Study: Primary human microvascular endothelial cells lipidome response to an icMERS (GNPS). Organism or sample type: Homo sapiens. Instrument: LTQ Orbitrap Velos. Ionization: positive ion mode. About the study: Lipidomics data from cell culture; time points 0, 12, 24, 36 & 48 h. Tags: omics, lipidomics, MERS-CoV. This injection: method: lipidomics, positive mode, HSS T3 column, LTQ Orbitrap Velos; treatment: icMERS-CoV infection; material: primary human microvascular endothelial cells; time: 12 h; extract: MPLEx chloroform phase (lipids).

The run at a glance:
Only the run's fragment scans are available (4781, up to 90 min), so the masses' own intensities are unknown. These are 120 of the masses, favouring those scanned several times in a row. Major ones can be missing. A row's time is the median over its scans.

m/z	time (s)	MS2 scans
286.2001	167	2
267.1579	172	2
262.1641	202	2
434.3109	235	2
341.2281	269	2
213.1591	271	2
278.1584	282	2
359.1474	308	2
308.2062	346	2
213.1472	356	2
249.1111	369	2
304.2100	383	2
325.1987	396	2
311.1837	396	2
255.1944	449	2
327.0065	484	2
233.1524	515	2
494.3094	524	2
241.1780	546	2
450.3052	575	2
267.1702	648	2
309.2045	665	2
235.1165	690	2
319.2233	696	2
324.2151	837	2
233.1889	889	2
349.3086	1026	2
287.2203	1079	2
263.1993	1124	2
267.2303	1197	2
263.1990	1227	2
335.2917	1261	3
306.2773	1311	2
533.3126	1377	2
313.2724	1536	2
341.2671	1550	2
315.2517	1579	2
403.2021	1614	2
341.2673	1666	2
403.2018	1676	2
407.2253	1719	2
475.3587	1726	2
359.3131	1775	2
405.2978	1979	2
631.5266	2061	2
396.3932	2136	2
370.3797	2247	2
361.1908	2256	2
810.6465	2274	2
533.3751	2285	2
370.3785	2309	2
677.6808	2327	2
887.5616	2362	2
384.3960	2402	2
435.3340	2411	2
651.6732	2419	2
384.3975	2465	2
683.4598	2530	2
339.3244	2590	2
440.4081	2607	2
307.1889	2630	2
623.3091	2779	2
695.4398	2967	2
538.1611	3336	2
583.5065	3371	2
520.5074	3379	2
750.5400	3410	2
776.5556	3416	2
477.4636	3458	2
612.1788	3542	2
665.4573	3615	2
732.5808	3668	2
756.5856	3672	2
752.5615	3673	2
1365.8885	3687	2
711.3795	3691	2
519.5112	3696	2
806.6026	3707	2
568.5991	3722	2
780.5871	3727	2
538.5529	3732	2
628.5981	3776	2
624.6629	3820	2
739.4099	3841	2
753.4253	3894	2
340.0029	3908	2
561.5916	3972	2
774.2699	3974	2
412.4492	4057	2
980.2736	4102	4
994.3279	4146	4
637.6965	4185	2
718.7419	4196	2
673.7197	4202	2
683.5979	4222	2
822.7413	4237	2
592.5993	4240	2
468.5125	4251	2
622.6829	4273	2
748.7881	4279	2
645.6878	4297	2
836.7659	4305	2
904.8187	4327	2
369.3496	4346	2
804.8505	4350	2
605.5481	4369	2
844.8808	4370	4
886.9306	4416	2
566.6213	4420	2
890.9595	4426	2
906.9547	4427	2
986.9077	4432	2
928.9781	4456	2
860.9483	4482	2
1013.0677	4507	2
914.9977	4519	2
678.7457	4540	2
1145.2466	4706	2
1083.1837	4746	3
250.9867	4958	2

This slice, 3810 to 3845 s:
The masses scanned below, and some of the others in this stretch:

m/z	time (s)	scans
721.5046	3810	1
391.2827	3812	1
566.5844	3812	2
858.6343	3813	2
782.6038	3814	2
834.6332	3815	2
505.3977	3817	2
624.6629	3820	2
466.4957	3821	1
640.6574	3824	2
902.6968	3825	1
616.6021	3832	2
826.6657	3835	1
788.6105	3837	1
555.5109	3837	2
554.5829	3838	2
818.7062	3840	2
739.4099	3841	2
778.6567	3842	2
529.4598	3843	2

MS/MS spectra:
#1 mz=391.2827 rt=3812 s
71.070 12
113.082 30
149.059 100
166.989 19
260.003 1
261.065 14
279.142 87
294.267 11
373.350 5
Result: Tentative composition C24H39O4+.

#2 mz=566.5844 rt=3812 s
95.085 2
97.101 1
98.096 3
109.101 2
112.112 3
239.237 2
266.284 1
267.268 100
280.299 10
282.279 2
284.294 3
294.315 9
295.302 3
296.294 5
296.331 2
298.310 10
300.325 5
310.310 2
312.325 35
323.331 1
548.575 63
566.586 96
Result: Likely formula C37H75NO2 ([M+H]+, ion C37H76NO2+). Confidence 0.91.
Peak formulas, by exact mass:
- 267.268 C18H35O+
- 280.299 C19H38N+
- 294.315 C20H40N+
- 296.294 C19H38NO+
- 298.310 C19H40NO+
- 300.325 C19H42NO+
- 312.325 C20H42NO+
- 548.575 C37H74NO+ loss of H2O
- 566.586 C37H76NO2+ (precursor)

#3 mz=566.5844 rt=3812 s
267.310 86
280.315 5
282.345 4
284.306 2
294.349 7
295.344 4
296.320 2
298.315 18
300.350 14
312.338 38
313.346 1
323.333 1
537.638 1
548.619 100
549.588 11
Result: The ion is C37H76NO2+. This scan alone may not settle the call. Some main peaks are unassigned, so the spectrum may be mixed.

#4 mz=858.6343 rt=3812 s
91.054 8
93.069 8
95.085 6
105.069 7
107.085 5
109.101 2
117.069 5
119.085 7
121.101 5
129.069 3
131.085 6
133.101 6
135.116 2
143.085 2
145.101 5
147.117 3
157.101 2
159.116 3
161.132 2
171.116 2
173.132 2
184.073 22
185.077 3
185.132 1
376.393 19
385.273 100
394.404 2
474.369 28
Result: The ion is C51H89NO7P+. Confidence 0.98.
Peak formulas, by exact mass:
- 91.054 C7H7+
- 93.069 C7H9+
- 95.085 C7H11+
- 105.069 C8H9+
- 107.085 C8H11+
- 117.069 C9H9+
- 119.085 C9H11+
- 121.101 C9H13+
- 131.085 C10H11+
- 133.101 C10H13+
- 145.101 C11H13+
- 184.073 C5H15NO4P+
- 376.393 C26H50N+
- 385.273 C25H37O3+

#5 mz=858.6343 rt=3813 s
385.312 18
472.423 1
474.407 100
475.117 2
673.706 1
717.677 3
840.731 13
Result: The ion is C51H89NO7P+. This scan alone may not settle the call. Confidence 0.96.

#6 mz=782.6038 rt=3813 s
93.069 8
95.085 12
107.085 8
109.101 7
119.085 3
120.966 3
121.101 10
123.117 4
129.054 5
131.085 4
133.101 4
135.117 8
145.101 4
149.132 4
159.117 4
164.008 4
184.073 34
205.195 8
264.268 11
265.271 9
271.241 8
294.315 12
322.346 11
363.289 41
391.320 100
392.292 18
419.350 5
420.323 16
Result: The ion is C45H85NO7P+. Confidence 0.97.
Peak formulas, by exact mass:
- 93.069 C7H9+
- 95.085 C7H11+
- 107.085 C8H11+
- 109.101 C8H13+
- 121.101 C9H13+
- 123.117 C9H15+
- 129.054 C6H9O3+
- 131.085 C10H11+
- 135.117 C10H15+
- 145.101 C11H13+
- 159.117 C12H15+
- 184.073 C5H15NO4P+
- 205.195 C15H25+
- 264.268 C18H34N+
- 271.241 C20H31+
- 294.315 C20H40N+
- 322.346 C22H44N+
- 363.289 C23H39O3+
- 391.320 C25H43O3+
- 419.350 C27H47O3+

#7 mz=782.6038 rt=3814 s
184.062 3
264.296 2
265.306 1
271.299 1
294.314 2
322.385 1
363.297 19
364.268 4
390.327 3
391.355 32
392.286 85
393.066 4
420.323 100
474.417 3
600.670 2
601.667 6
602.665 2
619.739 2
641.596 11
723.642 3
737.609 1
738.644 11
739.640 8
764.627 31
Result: Tentative composition C45H85NO7P+.

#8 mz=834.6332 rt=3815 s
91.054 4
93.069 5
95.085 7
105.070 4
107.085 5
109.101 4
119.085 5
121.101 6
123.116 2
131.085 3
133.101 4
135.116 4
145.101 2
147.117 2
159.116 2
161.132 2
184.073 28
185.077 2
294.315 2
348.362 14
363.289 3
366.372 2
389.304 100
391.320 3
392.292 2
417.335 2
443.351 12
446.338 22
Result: The ion is C49H89NO7P+. Confidence 0.98.
Peak formulas, by exact mass:
- 91.054 C7H7+
- 93.069 C7H9+
- 95.085 C7H11+
- 105.070 C8H9+
- 107.085 C8H11+
- 109.101 C8H13+
- 119.085 C9H11+
- 121.101 C9H13+
- 133.101 C10H13+
- 135.116 C10H15+
- 184.073 C5H15NO4P+
- 348.362 C24H46N+
- 389.304 C25H41O3+
- 443.351 C29H47O3+

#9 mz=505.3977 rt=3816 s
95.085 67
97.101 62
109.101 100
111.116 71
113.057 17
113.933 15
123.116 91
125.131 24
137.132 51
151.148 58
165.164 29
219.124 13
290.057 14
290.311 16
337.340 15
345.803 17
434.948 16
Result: Ranked ion formulas (unconfirmed): C30H53N2O4+ 0.81. Top candidate: [M+H]+ of C30H52N2O4. If C30H53N2O4+: fragments: 151.148 C11H19+, 137.132 C10H17+, 125.131 C9H17+, 123.116 C9H15+, 111.116 C8H15+, 109.101 C8H13+, 97.101 C7H13+, 95.085 C7H11+.

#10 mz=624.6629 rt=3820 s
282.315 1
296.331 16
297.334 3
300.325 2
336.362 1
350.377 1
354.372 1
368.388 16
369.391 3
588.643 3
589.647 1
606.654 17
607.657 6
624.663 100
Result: Likely formula C41H85NO2 ([M+H]+, ion C41H86NO2+). Confidence 0.90.
Peak formulas, by exact mass:
- 296.331 C20H42N+
- 300.325 C19H42NO+
- 336.362 C23H46N+
- 354.372 C23H48NO+
- 368.388 C24H50NO+
- 588.643 C41H82N+ loss of 2 H2O
- 606.654 C41H84NO+ loss of H2O
- 624.663 C41H86NO2+ (precursor)

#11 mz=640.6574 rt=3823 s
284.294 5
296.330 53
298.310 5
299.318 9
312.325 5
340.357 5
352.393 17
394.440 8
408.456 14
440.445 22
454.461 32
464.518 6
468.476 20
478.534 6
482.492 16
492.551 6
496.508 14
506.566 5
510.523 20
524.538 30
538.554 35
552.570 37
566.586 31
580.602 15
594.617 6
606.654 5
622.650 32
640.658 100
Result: Level 4: C41H85NO3 | [M+H]+.
Peak formulas, by exact mass:
- 284.294 C18H38NO+
- 296.330 C20H42N+
- 298.310 C19H40NO+
- 312.325 C20H42NO+
- 340.357 C22H46NO+
- 352.393 C24H50N+
- 394.440 C27H56N+
- 408.456 C28H58N+
- 440.445 C28H58NO2+
- 454.461 C29H60NO2+
- 464.518 C32H66N+
- 468.476 C30H62NO2+
- 478.534 C33H68N+
- 482.492 C31H64NO2+
- 492.551 C34H70N+
- 496.508 C32H66NO2+
- 506.566 C35H72N+
- 510.523 C33H68NO2+
- 524.538 C34H70NO2+
- 538.554 C35H72NO2+
- 552.570 C36H74NO2+ loss of C5H12O
- 566.586 C37H76NO2+ loss of C4H10O
- 580.602 C38H78NO2+ loss of C3H8O
- 594.617 C39H80NO2+ loss of C2H6O
- 622.650 C41H84NO2+ loss of H2O
- 640.658 C41H86NO3+ (precursor)

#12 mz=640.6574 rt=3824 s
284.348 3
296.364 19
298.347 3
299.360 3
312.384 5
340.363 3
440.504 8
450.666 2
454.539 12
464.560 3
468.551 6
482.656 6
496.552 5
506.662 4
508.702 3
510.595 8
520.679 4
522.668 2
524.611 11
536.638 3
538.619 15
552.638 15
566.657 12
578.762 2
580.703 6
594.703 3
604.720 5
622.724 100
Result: Likely inorganic or metal-containing ion. Confidence 0.65.

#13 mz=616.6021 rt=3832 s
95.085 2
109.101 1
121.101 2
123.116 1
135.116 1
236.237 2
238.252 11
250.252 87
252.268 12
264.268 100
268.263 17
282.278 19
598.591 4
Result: Level 3: Cer 41:2;O2 | C41H79NO3 | [M+H-H2O]+. Sum composition; the individual chains are not resolved.
Peak formulas, by exact mass:
- 238.252 C16H32N+
- 250.252 C17H32N+
- 252.268 C17H34N+
- 264.268 C18H34N+
- 268.263 C17H34NO+
- 282.278 C18H36NO+

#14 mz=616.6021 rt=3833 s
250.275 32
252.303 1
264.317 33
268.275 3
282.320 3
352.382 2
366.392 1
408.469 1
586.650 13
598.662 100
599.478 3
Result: The ion is C41H78NO2+. This scan alone may not settle the call. Some main peaks are unassigned, so the spectrum may be mixed.

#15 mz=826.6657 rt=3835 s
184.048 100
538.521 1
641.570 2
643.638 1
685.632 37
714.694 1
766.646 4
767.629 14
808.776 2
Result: Tentative composition C48H93NO7P+. This scan alone may not settle the call. Some main peaks are unassigned, so the spectrum may be mixed.

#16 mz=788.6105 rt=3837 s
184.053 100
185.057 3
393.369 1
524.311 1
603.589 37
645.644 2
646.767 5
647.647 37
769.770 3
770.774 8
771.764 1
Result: Tentative composition C44H87NO8P+. This scan alone may not settle the call.

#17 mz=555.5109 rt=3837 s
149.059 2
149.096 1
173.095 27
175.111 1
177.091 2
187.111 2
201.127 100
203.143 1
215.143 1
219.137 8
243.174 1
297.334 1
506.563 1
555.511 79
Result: Level 4: C38H67O2+.
Peak formulas, by exact mass:
- 173.095 C12H13O+
- 201.127 C14H17O+
- 219.137 C14H19O2+
- 555.511 C38H67O2+ (precursor)

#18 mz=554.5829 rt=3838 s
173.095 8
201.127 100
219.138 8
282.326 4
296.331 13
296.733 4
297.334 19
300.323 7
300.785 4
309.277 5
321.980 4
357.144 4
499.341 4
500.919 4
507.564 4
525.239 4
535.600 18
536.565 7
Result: Ranked ion formulas (unconfirmed): C36H76NO2+ 0.49.

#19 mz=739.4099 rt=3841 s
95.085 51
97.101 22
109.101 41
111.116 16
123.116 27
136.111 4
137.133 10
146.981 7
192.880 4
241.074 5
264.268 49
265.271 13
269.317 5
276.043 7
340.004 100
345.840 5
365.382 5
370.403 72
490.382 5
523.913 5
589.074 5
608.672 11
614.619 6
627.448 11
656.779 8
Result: Small ions: 137.133 C10H17+, 123.116 C9H15+, 111.116 C8H15+, 109.101 C8H13+, 97.101 C7H13+, 95.085 C7H11+. Ranked ion formulas (unconfirmed): C39H60N2NaO10+ 0.10.

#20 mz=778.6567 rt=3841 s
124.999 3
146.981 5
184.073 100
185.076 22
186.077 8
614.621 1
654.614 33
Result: Tentatively the lipid PC O-36:0 (C44H90NO7P, [M+H]+). The selected precursor is its M+2 isotope peak. Confidence 0.57.

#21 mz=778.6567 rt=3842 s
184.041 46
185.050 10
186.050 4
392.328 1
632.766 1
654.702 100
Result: Tentative composition C44H91NO7P+. The selected precursor is its M+2 isotope peak.

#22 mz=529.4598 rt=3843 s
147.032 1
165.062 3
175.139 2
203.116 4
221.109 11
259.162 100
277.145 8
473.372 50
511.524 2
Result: The ion is C35H61O3+. This scan alone may not settle the call. Some main peaks are unassigned, so the spectrum may be mixed.

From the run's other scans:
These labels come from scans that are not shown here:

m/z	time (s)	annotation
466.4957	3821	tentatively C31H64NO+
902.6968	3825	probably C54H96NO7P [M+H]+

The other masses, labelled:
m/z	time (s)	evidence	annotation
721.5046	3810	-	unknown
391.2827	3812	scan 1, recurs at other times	tentatively C24H39O4+ (perhaps background, or a peak's tail)
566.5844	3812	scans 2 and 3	probably C37H75NO2 [M+H]+
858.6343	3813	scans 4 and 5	C51H89NO7P+
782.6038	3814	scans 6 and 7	C45H85NO7P+
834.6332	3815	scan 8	C49H89NO7P+
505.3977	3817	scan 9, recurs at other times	unknown (perhaps background, or a peak's tail)
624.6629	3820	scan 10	probably C41H85NO2 [M+H]+
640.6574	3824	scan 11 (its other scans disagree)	probably C41H85NO3 [M+H]+
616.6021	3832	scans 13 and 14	Cer 41:2;O2, C41H79NO3 [M+H-H2O]+
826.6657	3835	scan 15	tentatively C48H93NO7P+ (the spectrum may be mixed)
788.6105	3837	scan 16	tentatively C44H87NO8P+
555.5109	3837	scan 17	C38H67O2+
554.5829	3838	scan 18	unknown
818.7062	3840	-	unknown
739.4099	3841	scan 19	unknown
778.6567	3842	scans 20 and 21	perhaps an isotope peak of C44H91NO7P+
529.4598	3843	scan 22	probably C35H61O3+ (the spectrum may be mixed)